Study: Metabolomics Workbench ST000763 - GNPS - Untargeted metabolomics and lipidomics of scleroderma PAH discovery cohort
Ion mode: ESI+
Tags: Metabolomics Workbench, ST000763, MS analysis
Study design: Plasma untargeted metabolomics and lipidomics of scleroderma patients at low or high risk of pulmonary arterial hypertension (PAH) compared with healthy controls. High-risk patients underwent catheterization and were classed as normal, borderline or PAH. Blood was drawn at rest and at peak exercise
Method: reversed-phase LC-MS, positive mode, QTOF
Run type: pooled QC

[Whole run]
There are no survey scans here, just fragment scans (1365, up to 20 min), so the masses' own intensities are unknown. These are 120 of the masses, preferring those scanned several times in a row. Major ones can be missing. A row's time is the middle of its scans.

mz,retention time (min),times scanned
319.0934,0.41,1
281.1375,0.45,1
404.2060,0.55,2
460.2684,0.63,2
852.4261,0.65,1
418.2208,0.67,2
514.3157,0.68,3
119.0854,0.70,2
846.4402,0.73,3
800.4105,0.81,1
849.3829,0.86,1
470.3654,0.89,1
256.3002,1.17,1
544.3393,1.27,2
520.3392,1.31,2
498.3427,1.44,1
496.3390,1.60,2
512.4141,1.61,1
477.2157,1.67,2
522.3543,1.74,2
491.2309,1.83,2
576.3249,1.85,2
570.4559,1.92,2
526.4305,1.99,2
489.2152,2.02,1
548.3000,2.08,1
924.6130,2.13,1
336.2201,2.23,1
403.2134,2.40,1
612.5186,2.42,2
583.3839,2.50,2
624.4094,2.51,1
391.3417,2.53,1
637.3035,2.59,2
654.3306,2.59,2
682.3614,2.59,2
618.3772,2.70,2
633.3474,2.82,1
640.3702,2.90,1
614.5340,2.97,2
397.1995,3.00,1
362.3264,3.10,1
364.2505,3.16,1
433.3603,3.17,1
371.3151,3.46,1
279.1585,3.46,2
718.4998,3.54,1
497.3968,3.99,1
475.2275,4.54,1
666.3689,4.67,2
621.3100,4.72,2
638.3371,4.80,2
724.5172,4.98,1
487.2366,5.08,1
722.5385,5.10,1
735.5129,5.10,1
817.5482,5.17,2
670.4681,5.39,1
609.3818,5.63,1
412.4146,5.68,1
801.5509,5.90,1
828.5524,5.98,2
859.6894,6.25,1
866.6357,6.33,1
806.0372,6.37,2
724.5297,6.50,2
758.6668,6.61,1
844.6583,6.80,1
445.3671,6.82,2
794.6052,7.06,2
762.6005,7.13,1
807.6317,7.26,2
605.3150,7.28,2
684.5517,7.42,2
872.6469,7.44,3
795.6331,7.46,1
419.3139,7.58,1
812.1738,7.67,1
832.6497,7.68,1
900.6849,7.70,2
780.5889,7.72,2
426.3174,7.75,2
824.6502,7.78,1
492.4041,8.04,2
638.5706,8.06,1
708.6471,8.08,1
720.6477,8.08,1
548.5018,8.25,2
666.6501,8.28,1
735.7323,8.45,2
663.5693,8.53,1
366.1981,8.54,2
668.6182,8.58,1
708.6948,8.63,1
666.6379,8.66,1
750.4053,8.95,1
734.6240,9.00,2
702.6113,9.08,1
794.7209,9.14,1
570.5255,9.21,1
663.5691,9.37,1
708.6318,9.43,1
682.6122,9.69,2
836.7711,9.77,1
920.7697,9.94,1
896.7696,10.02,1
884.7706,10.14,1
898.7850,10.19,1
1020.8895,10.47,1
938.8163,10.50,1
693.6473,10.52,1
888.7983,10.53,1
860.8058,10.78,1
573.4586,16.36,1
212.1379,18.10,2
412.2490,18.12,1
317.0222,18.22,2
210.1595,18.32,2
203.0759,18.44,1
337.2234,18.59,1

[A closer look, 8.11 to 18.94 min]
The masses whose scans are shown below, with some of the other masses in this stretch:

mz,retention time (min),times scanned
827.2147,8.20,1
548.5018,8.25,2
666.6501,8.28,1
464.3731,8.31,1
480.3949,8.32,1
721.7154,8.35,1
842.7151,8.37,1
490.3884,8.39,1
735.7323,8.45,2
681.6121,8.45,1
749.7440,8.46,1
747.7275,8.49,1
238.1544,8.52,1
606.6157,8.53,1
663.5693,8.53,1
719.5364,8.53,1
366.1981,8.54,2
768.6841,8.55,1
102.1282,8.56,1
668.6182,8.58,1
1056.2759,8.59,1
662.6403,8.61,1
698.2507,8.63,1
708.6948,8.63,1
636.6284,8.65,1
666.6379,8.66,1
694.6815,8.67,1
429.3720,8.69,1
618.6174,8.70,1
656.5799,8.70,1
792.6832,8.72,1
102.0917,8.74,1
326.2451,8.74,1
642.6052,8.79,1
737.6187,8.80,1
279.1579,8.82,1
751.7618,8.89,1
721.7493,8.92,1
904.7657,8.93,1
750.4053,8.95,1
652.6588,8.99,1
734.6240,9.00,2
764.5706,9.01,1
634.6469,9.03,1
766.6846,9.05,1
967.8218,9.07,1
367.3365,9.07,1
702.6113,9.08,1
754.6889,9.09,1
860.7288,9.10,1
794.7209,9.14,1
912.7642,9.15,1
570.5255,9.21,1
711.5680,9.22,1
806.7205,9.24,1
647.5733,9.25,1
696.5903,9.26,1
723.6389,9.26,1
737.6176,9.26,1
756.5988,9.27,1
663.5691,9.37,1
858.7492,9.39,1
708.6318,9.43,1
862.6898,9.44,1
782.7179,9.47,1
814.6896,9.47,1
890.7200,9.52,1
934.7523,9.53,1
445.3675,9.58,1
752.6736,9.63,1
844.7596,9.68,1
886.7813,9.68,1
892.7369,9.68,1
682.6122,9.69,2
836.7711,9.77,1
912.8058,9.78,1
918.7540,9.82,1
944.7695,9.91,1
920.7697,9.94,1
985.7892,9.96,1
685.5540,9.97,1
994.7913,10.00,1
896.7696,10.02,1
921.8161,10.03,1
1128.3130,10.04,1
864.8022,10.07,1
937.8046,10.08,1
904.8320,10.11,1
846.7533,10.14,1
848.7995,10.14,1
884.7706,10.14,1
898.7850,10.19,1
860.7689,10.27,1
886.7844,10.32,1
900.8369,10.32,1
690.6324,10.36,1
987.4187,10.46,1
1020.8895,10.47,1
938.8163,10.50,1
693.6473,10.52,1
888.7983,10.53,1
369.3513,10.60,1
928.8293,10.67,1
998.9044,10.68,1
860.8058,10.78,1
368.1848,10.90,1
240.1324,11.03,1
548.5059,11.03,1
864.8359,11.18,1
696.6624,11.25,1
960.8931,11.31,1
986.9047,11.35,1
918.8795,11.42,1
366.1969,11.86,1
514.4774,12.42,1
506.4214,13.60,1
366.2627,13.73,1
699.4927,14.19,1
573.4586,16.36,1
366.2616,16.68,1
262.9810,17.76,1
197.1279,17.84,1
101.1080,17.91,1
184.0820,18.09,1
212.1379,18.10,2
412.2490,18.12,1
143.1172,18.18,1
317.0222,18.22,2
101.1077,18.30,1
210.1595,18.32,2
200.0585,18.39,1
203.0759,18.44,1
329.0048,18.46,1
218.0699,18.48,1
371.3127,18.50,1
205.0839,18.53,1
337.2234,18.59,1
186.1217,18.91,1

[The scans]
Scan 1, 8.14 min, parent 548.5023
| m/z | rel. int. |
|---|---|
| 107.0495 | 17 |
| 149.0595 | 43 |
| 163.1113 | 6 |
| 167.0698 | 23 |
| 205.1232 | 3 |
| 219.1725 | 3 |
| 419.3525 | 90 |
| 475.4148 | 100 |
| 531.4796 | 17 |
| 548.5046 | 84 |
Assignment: [M+NH4]+ of C35H62O3; probably Irganox 1076, CCCCCCCCCCCCCCCCCCOC(=O)CCc1cc(C(C)(C)C)c(O)c(C(C)(C)C)c1 or a near isomer.
Peak formulas, by exact mass:
548.5046 = C35H66NO3+ precursor
531.4796 = C35H63O3+ loss of NH3
475.4148 = C31H55O3+ loss of C4H11N
419.3525 = C27H47O3+ loss of C8H19N
167.0698 = C9H11O3+
163.1113 = C11H15O+
149.0595 = C9H9O2+
107.0495 = C7H7O+
Possible structures for C35H62O3 [M+NH4]+ (probability):
Irganox 1076, CCCCCCCCCCCCCCCCCCOC(=O)CCc1cc(C(C)(C)C)c(O)c(C(C)(C)C)c1: 39%
octadecyl 3-(2,3-ditert-butyl-4-hydroxyphenyl)propanoate, CCCCCCCCCCCCCCCCCCOC(=O)CCc1ccc(O)c(C(C)(C)C)c1C(C)(C)C: 3%
other: 58%

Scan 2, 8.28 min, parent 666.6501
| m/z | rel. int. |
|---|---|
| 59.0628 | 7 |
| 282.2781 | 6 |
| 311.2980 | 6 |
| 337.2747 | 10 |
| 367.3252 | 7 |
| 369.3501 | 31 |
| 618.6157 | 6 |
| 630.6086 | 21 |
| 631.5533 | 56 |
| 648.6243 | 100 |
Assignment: Likely inorganic or metal-containing ion. This scan alone may not settle the call.

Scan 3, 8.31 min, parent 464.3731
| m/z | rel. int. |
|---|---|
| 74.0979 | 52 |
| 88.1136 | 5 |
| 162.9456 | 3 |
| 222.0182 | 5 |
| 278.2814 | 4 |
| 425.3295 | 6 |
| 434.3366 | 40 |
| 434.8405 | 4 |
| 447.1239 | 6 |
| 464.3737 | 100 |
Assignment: Best ion formula, uncertain: C28H50NO4+. This scan alone may not settle the call.

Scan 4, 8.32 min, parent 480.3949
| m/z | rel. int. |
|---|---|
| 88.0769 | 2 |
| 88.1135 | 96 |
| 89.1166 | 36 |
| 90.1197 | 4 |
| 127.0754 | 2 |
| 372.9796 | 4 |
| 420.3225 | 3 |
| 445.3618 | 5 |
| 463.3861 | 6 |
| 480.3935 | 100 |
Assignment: Best ion formula, uncertain: C29H52NO4+. What was isolated is the M+2 isotope of that ion.

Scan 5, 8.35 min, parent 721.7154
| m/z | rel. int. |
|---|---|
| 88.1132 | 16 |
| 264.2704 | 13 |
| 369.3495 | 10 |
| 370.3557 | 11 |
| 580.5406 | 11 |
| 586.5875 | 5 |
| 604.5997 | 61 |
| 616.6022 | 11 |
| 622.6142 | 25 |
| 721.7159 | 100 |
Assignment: Ranked ion formulas (unconfirmed): C46H93N2O3+, score 0.17.

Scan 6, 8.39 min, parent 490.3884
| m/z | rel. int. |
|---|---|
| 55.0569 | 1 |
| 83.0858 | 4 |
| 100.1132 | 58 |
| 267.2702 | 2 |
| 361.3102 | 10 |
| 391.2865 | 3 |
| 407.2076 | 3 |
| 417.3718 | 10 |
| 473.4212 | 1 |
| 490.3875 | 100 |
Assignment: Best ion formula, uncertain: C30H52NO4+. This scan alone may not settle the call.

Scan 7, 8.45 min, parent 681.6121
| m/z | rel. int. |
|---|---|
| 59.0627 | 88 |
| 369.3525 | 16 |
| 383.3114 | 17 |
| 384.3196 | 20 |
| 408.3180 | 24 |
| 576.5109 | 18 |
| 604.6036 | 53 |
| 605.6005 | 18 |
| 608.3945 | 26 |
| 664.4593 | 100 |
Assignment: The ion is C41H81N2O5+. This ion alone may not settle the call.

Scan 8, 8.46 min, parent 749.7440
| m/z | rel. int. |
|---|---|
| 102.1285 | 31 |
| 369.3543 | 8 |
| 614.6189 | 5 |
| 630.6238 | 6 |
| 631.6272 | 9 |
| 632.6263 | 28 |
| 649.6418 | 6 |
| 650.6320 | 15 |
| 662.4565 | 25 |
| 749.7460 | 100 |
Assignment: Low-mass fragments fit 102.1285 C6H16N+.

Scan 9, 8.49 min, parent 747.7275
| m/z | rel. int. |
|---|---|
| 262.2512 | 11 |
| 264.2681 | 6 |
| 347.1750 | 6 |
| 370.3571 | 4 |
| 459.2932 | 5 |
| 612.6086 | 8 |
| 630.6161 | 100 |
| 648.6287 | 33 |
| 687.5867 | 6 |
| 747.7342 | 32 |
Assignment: A weak lead: Cer 48:3;O2, C48H91NO3, [M+NH4]+.
Peak formulas, by exact mass:
747.7342 = C48H95N2O3+ precursor
648.6287 = C42H82NO3+ loss of C6H13N
630.6161 = C42H80NO2+ loss of C6H15NO
264.2681 = C18H34N+

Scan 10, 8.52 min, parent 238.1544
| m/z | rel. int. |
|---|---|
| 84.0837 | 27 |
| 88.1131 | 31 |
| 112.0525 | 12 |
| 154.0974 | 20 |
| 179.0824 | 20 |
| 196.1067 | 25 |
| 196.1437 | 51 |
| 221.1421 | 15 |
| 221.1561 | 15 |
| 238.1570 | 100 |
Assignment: Neutral losses: C2H2O to 196.1437, C3H9N to 179.0824. Low-mass fragments fit 154.0974 C7H12N3O+.

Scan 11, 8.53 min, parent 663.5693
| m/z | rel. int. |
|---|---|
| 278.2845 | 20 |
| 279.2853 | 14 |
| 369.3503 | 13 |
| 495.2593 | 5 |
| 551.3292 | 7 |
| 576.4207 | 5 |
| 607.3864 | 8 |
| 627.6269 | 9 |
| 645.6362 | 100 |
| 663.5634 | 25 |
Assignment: The ion is C45H75O3+. This scan alone may not settle the call. Much of the strong signal is not assigned to this ion.

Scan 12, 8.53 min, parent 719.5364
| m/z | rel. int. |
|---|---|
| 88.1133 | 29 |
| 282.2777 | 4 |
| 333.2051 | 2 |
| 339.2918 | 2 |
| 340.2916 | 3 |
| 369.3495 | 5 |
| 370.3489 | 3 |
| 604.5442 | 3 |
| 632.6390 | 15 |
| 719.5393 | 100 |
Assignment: The ion is C45H76KO4+. This ion alone may not settle the call.

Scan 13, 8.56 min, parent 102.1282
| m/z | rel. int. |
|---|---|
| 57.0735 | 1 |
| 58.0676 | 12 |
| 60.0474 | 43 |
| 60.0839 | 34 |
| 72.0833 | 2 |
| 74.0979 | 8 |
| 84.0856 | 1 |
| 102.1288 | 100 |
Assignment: Best ion formula, uncertain: C6H16N+.

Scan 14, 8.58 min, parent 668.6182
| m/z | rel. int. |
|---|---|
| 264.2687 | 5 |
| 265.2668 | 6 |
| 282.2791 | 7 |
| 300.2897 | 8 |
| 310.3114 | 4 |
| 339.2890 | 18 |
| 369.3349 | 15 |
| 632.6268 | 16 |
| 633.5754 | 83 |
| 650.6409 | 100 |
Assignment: Best ion formula, uncertain: C41H82NO5+. This scan alone may not settle the call.

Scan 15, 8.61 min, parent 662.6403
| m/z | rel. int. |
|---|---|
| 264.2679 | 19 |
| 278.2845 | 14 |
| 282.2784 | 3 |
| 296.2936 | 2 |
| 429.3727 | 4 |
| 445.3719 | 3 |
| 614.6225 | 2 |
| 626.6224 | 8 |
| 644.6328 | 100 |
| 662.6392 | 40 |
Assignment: A weak lead: Cer 43:2;O2, C43H83NO3, [M+H]+.
Peak formulas, by exact mass:
662.6392 = C43H84NO3+ precursor
644.6328 = C43H82NO2+ loss of H2O
626.6224 = C43H80NO+ loss of 2 H2O
278.2845 = C19H36N+
264.2679 = C18H34N+

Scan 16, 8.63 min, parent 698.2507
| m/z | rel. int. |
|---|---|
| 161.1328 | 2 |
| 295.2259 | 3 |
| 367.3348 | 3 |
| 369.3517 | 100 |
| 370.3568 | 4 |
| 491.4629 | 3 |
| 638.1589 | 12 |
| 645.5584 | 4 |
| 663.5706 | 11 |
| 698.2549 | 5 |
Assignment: Likely siloxane background ion. This scan alone may not settle the call.

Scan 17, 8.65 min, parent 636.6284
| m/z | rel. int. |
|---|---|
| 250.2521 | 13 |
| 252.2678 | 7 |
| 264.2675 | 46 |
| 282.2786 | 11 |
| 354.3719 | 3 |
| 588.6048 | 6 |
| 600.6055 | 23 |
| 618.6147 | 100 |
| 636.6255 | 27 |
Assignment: Lipid: Cer 18:1;O2/23:0 (C41H81NO3, [M+H]+).
Peak formulas, by exact mass:
636.6255 = C41H82NO3+ precursor
600.6055 = C41H78NO+ loss of 2 H2O
588.6048 = C40H78NO+ loss of CH4O2
282.2786 = C18H36NO+
264.2675 = C18H34N+
252.2678 = C17H34N+
250.2521 = C17H32N+

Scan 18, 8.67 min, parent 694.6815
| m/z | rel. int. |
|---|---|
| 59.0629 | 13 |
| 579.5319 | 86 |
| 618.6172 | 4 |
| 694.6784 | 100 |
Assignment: Likely inorganic or metal-containing ion.

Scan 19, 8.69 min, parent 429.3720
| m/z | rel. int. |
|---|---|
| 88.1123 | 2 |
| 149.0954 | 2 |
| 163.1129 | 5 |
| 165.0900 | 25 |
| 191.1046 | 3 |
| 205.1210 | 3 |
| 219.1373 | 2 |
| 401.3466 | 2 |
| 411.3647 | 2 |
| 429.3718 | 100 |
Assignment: The ion is C29H49O2+.

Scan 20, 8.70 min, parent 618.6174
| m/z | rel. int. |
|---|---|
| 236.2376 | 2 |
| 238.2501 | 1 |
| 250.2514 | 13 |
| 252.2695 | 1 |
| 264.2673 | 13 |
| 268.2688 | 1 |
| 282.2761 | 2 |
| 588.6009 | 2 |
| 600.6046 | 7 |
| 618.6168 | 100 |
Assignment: Comes out with scan 17, and together they fit one molecule, C41H81NO3, as [M+H]+ there and [M+H-H2O]+ here. So this ion is probably C41H80NO2+.

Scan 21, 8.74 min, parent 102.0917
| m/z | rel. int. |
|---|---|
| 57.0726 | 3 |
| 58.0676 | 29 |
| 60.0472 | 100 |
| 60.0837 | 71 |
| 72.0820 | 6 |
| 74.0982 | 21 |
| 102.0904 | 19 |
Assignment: Best ion formula, uncertain: C5H12NO+.

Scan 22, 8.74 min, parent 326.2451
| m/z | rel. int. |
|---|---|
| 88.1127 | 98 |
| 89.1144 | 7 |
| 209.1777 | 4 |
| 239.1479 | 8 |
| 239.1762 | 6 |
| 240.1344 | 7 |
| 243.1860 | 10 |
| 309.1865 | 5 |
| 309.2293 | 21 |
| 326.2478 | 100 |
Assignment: Low-mass fragments fit 88.1127 C5H14N+. Ranked ion formulas (unconfirmed): C15H37NO4P+, score 0.13.

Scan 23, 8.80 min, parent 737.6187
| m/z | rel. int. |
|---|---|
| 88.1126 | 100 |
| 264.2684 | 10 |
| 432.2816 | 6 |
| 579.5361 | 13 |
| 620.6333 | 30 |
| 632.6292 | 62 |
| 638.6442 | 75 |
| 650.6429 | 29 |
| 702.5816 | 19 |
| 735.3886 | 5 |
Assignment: The ion is C47H81N2O4+. This ion alone may not settle the call.
Peak formulas, by exact mass:
702.5816 = C47H76NO3+ loss of H2O + NH3
632.6292 = C46H80+•
579.5361 = C37H71O4+ loss of C10H10N2
264.2684 = C18H34N+
88.1126 = C5H14N+

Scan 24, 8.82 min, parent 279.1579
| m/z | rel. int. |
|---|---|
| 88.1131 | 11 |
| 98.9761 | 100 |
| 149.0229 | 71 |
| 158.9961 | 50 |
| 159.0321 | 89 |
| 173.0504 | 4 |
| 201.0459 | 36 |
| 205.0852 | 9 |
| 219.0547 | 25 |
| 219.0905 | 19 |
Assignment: Reads as calcium adduct ion (CaC10H27N2O4+).

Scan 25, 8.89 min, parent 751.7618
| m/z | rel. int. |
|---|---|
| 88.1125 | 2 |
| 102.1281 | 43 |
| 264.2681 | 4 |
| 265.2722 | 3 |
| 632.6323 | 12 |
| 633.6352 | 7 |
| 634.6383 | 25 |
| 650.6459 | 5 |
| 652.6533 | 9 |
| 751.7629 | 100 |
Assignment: Low-mass fragments fit 102.1281 C6H16N+, 88.1125 C5H14N+. Ranked ion formulas (unconfirmed): C48H99N2O3+, score 0.16.

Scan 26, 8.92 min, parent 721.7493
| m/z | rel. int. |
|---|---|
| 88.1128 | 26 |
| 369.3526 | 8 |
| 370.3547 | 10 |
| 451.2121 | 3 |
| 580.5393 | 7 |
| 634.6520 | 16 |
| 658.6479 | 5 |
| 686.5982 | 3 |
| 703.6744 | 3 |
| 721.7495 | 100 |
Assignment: Low-mass fragments fit 88.1128 C5H14N+. Ranked ion formulas (unconfirmed): C47H97N2O2+, score 0.09.

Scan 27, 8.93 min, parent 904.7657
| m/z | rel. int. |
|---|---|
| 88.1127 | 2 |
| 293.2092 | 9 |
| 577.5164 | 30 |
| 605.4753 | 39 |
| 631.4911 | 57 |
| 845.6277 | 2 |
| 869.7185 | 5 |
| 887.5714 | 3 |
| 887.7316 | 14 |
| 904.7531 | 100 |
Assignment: Best ion formula, uncertain: C55H102NO8+.
Peak formulas, by exact mass:
904.7531 = C55H102NO8+ precursor
887.7316 = C55H99O8+ loss of NH3
869.7185 = C55H97O7+ loss of H2O + NH3
631.4911 = C39H67O6+
605.4753 = C37H65O6+
577.5164 = C37H69O4+

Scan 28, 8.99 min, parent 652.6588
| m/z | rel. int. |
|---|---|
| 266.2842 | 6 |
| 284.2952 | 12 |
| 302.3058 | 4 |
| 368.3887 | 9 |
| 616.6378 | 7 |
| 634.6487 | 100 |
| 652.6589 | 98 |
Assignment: Cer 42:0;O2, C42H85NO3, [M+H]+ (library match).
Peak formulas, by exact mass:
652.6589 = C42H86NO3+ precursor
634.6487 = C42H84NO2+ loss of H2O
616.6378 = C42H82NO+ loss of 2 H2O
368.3887 = C24H50NO+
302.3058 = C18H40NO2+
284.2952 = C18H38NO+
266.2842 = C18H36N+

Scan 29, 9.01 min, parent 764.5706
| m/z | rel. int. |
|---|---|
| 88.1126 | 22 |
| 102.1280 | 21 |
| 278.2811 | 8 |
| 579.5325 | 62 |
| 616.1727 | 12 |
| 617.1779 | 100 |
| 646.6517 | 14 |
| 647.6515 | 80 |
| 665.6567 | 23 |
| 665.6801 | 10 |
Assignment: Low-mass fragments fit 102.1280 C6H16N+, 88.1126 C5H14N+.

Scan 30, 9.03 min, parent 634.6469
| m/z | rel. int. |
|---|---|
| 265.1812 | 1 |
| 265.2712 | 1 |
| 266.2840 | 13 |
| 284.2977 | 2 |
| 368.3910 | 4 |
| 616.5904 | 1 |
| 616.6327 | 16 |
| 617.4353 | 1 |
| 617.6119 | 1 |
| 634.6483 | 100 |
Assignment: Elutes with scan 28, and together they fit one molecule, C42H85NO3, as [M+H]+ there and [M+H-H2O]+ here. That would make the ion C42H84NO2+.

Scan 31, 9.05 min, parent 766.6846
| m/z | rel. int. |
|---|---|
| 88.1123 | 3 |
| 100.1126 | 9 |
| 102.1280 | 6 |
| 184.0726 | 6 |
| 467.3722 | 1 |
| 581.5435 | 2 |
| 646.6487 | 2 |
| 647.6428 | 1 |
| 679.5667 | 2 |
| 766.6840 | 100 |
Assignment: Low-mass fragments fit 102.1280 C6H16N+, 100.1126 C6H14N+, 88.1123 C5H14N+.

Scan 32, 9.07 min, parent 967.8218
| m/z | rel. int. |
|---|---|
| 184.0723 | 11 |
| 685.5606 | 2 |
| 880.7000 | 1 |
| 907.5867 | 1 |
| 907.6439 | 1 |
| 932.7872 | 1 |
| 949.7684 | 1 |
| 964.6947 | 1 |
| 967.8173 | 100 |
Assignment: Best ion formula, uncertain: C57H112N2O7P+.
Peak formulas, by exact mass:
967.8173 = C57H112N2O7P+ precursor
932.7872 = C57H107NO6P+ loss of H2O + NH3
Possible structures for C57H111N2O7P [M+H]+ (probability):
CCCCCCC=CCCCCCCCCCC(=O)OC(C=CCCCCCCCCCCC)C(COP(=O)([O-])OCC[N+](C)(C)C)NC(=O)CCCCCCCCCCCCCCCCC: 6%
CCCCCCC=CCCCCCCCCCC(=O)OC(C=CCCCCCCCCCCCCC)C(COP(=O)([O-])OCC[N+](C)(C)C)NC(=O)CCCCCCCCCCCCCCC: 6%
other: 88%

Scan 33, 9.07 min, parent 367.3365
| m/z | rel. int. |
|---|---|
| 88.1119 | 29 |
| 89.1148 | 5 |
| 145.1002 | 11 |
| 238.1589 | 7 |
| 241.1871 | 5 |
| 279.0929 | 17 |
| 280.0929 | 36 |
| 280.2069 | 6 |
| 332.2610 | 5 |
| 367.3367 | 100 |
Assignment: Low-mass fragments fit 88.1119 C5H14N+.

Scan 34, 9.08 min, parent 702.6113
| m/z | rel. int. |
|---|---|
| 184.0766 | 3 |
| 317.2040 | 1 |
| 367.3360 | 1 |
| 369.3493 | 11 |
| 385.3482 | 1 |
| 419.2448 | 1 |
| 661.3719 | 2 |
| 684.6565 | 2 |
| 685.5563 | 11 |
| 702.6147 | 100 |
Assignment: No confident match or formula.

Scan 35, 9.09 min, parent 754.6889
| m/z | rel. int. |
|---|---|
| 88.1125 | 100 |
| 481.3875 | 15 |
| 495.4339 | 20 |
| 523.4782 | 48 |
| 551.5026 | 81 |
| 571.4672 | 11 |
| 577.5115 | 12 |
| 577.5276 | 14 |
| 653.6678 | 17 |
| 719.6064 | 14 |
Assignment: The ion is C46H92NO6+. This scan alone may not settle the call.
Peak formulas, by exact mass:
551.5026 = C35H67O4+

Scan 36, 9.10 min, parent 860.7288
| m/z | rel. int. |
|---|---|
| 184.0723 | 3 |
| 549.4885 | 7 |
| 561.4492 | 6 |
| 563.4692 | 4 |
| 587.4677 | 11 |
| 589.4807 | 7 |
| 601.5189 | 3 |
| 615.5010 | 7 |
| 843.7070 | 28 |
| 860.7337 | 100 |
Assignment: Best ion formula, uncertain: C53H98NO7+.
Peak formulas, by exact mass:
860.7337 = C53H98NO7+ precursor
843.7070 = C53H95O7+ loss of NH3
615.5010 = C39H67O5+
601.5189 = C39H69O4+
589.4807 = C37H65O5+
587.4677 = C37H63O5+
563.4692 = C35H63O5+
561.4492 = C35H61O5+
549.4885 = C35H65O4+

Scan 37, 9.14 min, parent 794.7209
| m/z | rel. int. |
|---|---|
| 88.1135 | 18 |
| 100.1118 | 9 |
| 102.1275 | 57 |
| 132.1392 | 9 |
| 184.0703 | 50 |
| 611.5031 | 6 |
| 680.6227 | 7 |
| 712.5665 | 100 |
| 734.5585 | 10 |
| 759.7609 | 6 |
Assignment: Low-mass fragments fit 132.1392 C7H18NO+, 102.1275 C6H16N+, 100.1118 C6H14N+.

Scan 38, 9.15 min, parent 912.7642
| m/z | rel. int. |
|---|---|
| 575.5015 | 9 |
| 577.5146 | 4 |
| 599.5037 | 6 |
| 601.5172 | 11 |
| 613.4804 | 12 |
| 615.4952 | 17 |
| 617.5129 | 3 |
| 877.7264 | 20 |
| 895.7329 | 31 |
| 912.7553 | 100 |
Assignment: Neutral losses: H2O + NH3 to 877.7264. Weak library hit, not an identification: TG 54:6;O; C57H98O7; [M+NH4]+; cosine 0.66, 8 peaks. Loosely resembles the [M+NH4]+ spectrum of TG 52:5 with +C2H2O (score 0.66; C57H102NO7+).

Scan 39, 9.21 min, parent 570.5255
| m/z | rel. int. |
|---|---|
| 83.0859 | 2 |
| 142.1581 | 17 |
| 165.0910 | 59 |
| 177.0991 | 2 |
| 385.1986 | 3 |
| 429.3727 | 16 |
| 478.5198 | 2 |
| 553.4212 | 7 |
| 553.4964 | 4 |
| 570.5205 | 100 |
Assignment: Ranked ion formulas (unconfirmed): C38H68NO2+, score 0.77. If C38H68NO2+: fragment formulas: 553.4964 C38H65O2+, 429.3727 C29H49O2+, 165.0910 C10H13O2+, 142.1581 C9H20N+.

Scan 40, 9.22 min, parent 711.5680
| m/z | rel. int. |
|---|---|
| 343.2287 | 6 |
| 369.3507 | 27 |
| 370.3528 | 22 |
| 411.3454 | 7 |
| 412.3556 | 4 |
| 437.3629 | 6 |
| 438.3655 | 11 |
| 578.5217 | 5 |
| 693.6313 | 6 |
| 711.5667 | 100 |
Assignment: Best ion formula, uncertain: C47H76NaO3+. This ion alone may not settle the call.

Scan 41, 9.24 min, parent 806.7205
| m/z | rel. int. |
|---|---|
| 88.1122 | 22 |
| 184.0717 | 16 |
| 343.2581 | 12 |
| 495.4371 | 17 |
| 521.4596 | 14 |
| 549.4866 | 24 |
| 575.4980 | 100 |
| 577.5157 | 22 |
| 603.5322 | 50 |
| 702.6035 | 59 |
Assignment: Best ion formula, uncertain: C50H96NO6+. This scan alone may not settle the call.

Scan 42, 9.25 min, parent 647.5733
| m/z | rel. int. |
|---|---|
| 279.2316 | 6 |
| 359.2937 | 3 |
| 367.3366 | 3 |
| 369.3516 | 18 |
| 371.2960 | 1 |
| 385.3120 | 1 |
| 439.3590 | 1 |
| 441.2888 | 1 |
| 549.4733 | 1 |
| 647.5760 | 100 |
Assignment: The ion is C45H75O2+.
Peak formulas, by exact mass:
647.5760 = C45H75O2+ precursor
439.3590 = C30H47O2+
385.3120 = C26H41O2+
371.2960 = C25H39O2+
369.3516 = C27H45+
367.3366 = C27H43+
359.2937 = C24H39O2+
279.2316 = C18H31O2+

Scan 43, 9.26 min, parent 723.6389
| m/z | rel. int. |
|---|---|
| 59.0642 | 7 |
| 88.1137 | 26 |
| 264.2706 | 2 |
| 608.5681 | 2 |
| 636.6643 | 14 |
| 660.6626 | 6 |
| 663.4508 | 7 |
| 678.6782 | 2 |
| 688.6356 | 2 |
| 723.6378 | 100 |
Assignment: Best ion formula, uncertain: C47H83N2O3+. This ion alone may not settle the call.

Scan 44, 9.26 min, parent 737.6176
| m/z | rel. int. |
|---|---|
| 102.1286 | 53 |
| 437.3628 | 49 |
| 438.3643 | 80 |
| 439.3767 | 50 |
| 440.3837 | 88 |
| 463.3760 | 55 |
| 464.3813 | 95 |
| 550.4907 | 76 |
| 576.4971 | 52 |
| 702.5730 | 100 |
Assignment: Best ion formula, uncertain: C47H81N2O4+. This ion alone may not settle the call.

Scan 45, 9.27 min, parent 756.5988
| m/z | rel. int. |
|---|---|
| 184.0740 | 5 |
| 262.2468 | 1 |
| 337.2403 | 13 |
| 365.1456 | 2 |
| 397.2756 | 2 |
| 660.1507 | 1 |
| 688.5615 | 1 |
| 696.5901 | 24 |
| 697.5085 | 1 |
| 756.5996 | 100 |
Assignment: Ranked ion formulas (unconfirmed): C43H82NO9+, score 0.49.

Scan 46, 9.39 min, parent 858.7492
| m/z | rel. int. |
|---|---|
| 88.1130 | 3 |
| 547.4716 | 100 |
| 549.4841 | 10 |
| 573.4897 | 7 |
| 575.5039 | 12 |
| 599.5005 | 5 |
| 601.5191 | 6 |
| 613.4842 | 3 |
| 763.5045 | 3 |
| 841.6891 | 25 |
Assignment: Likely formula C54H96O6 ([M+NH4]+, ion C54H100NO6+). Class: Glycerolipids.
Peak formulas, by exact mass:
601.5191 = C39H69O4+
599.5005 = C39H67O4+
575.5039 = C37H67O4+
573.4897 = C37H65O4+
547.4716 = C35H63O4+

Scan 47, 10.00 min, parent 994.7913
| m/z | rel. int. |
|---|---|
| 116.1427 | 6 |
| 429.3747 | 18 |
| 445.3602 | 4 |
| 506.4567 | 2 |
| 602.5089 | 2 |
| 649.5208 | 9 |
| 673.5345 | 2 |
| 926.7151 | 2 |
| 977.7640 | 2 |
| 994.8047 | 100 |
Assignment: Neutral losses: NH3 to 977.7640. Low-mass fragments fit 116.1427 C7H18N+.

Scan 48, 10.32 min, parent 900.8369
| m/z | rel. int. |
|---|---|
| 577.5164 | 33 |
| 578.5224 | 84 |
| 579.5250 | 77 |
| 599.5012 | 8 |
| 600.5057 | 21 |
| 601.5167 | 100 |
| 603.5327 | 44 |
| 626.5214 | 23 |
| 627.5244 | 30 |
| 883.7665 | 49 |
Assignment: Best ion formula, uncertain: C58H110NO5+. This ion alone may not settle the call.
Peak formulas, by exact mass:
603.5327 = C39H71O4+
601.5167 = C39H69O4+
577.5164 = C37H69O4+

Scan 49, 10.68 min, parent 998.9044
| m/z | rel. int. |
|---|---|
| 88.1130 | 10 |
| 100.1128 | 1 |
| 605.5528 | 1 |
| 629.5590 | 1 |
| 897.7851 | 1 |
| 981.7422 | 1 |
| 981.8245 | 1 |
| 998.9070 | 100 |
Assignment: Low-mass fragments fit 100.1128 C6H14N+, 88.1130 C5H14N+.

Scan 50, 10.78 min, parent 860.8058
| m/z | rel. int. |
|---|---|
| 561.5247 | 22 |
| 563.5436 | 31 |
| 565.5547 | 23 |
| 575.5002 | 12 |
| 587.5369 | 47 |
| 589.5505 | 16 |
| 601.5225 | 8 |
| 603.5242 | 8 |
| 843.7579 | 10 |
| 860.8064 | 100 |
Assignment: The ion is C55H106NO5+. This ion alone may not settle the call.
Peak formulas, by exact mass:
860.8064 = C55H106NO5+ precursor
603.5242 = C38H69NO4+•
587.5369 = C39H71O3+
565.5547 = C37H73O3+
561.5247 = C37H69O3+

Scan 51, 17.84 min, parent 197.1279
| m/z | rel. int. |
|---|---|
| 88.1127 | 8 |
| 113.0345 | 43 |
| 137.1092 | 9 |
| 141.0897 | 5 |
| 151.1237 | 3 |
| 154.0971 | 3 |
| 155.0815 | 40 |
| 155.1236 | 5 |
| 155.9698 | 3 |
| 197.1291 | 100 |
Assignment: Likely formula C10H16N2O2 ([M+H]+, ion C10H17N2O2+).
Peak formulas, by exact mass:
197.1291 = C10H17N2O2+ precursor
155.0815 = C7H11N2O2+ loss of C3H6
151.1237 = C9H15N2+ loss of CH2O2
113.0345 = C4H5N2O2+ loss of C6H12
88.1127 = C5H14N+ loss of C5H3NO2

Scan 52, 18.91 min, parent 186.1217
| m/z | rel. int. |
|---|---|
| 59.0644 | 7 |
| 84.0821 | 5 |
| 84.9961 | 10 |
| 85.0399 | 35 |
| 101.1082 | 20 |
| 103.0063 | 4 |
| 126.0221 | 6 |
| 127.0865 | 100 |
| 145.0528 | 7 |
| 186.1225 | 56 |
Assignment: Low-mass fragments fit 101.1082 C5H13N2+.

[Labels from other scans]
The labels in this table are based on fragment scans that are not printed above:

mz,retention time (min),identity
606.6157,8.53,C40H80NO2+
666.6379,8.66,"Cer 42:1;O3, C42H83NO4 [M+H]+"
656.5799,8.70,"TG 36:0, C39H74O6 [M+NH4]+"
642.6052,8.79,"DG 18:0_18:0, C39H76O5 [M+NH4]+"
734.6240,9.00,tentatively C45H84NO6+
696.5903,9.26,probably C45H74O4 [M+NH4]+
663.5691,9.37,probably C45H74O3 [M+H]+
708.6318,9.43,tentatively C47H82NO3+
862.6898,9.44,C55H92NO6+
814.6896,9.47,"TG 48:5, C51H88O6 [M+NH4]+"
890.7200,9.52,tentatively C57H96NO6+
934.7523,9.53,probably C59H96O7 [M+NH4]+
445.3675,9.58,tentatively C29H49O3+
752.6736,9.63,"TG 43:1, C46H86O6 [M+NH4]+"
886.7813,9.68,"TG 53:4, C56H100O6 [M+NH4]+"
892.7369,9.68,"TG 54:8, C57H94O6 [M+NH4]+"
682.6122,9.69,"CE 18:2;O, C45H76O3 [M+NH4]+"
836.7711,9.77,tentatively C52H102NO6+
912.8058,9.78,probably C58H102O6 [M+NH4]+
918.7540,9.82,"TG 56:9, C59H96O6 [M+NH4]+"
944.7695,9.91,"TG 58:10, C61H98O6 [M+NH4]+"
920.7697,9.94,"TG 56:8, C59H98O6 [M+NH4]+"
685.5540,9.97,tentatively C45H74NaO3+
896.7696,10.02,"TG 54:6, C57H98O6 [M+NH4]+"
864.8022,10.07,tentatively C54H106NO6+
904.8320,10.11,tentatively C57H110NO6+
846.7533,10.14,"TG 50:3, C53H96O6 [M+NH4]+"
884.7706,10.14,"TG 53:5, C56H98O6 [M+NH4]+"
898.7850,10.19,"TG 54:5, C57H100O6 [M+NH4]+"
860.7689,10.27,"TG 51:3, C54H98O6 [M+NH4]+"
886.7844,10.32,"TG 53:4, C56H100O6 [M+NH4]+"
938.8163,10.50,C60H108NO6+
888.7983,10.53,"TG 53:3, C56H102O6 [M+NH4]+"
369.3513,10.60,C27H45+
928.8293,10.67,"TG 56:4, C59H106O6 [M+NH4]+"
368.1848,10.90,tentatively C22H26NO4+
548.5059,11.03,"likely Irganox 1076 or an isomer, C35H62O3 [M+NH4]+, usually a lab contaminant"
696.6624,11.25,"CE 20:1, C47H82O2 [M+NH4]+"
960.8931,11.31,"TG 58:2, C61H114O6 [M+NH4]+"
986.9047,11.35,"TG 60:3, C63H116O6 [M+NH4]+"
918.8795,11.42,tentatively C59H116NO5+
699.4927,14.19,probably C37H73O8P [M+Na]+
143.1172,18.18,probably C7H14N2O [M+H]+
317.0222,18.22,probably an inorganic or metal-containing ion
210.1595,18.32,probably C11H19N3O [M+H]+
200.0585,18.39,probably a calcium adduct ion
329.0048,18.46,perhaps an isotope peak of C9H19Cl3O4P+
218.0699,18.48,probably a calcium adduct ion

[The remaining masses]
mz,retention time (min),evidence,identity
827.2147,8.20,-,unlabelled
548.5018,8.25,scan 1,"likely Irganox 1076 or an isomer, C35H62O3 [M+NH4]+, usually a lab contaminant"
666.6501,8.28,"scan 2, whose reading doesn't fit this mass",unlabelled
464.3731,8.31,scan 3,tentatively C28H50NO4+
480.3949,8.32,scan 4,perhaps an isotope peak of C29H52NO4+
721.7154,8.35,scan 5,unlabelled
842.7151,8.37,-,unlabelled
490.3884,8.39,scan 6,tentatively C30H52NO4+
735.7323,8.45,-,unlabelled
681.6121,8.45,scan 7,probably C41H81N2O5+
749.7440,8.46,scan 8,unlabelled
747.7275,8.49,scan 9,"tentatively Cer 48:3;O2, C48H91NO3 [M+NH4]+"
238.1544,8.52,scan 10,unlabelled
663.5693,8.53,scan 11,probably C45H75O3+ (the spectrum may be mixed)
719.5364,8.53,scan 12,probably C45H76KO4+
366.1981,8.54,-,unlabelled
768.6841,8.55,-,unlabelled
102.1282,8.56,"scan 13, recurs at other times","tentatively C6H16N+ (perhaps background, or a peak's tail)"
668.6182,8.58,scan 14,tentatively C41H82NO5+
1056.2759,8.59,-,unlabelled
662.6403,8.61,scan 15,"tentatively Cer 43:2;O2, C43H83NO3 [M+H]+"
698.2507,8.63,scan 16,probably a siloxane background ion
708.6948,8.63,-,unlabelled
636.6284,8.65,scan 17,"Cer 18:1;O2/23:0, C41H81NO3 [M+H]+"
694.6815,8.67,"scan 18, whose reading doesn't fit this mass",unlabelled
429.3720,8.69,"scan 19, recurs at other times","probably C29H49O2+ (perhaps background, or a peak's tail)"
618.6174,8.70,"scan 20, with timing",probably [M+H-H2O]+ of the molecule that gives 636.6284 (Cer 18:1;O2/23:0)
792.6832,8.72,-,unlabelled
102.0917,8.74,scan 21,tentatively C5H12NO+
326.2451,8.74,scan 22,unlabelled
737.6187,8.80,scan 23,probably C47H81N2O4+
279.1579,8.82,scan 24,probably a calcium adduct ion
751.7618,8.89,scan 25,unlabelled
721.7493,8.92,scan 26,unlabelled
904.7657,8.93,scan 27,tentatively C55H102NO8+
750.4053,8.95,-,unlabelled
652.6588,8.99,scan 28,"putatively Cer 42:0;O2, C42H85NO3 [M+H]+"
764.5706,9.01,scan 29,unlabelled
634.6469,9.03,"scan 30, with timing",probably [M+H-H2O]+ of the molecule that gives 652.6588 (putatively Cer 42:0;O2)
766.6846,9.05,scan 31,unlabelled
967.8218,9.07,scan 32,tentatively C57H112N2O7P+
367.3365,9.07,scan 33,unlabelled
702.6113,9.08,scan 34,unlabelled
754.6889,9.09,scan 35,probably C46H92NO6+
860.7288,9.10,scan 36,tentatively C53H98NO7+
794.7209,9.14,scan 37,unlabelled
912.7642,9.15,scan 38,unlabelled
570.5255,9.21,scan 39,unlabelled
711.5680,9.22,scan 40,tentatively C47H76NaO3+
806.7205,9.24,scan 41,tentatively C50H96NO6+
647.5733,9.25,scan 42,C45H75O2+
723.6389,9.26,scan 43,tentatively C47H83N2O3+
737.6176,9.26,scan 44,tentatively C47H81N2O4+
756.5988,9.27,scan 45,unlabelled
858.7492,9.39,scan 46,probably C54H96O6 [M+NH4]+
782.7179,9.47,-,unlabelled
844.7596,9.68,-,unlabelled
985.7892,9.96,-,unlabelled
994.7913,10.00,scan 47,unlabelled
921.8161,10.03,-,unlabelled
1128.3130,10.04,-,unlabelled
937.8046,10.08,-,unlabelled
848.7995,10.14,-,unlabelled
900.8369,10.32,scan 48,tentatively C58H110NO5+
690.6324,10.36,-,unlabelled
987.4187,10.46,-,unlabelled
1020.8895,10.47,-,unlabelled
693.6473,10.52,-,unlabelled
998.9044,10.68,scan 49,unlabelled
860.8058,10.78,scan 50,probably C55H106NO5+
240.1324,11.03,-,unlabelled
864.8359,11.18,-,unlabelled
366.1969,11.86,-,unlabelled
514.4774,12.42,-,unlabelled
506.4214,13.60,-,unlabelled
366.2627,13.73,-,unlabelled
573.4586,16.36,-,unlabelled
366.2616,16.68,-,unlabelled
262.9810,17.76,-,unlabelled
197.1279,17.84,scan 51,probably C10H16N2O2 [M+H]+
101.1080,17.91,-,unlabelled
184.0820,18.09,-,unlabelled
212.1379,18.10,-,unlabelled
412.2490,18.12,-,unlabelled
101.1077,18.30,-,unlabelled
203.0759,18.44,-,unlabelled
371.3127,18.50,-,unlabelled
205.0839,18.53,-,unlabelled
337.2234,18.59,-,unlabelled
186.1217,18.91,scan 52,unlabelled

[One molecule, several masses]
- At 8.65 min, 2 masses probably come from one molecule, Cer 18:1;O2/23:0 (C41H81NO3): 636.6284 [M+H]+ and 618.6174 [M+H-H2O]+.
- At 8.99 min, 2 masses probably come from one molecule, putatively Cer 42:0;O2 (C42H85NO3): 652.6588 [M+H]+ and 634.6469 [M+H-H2O]+.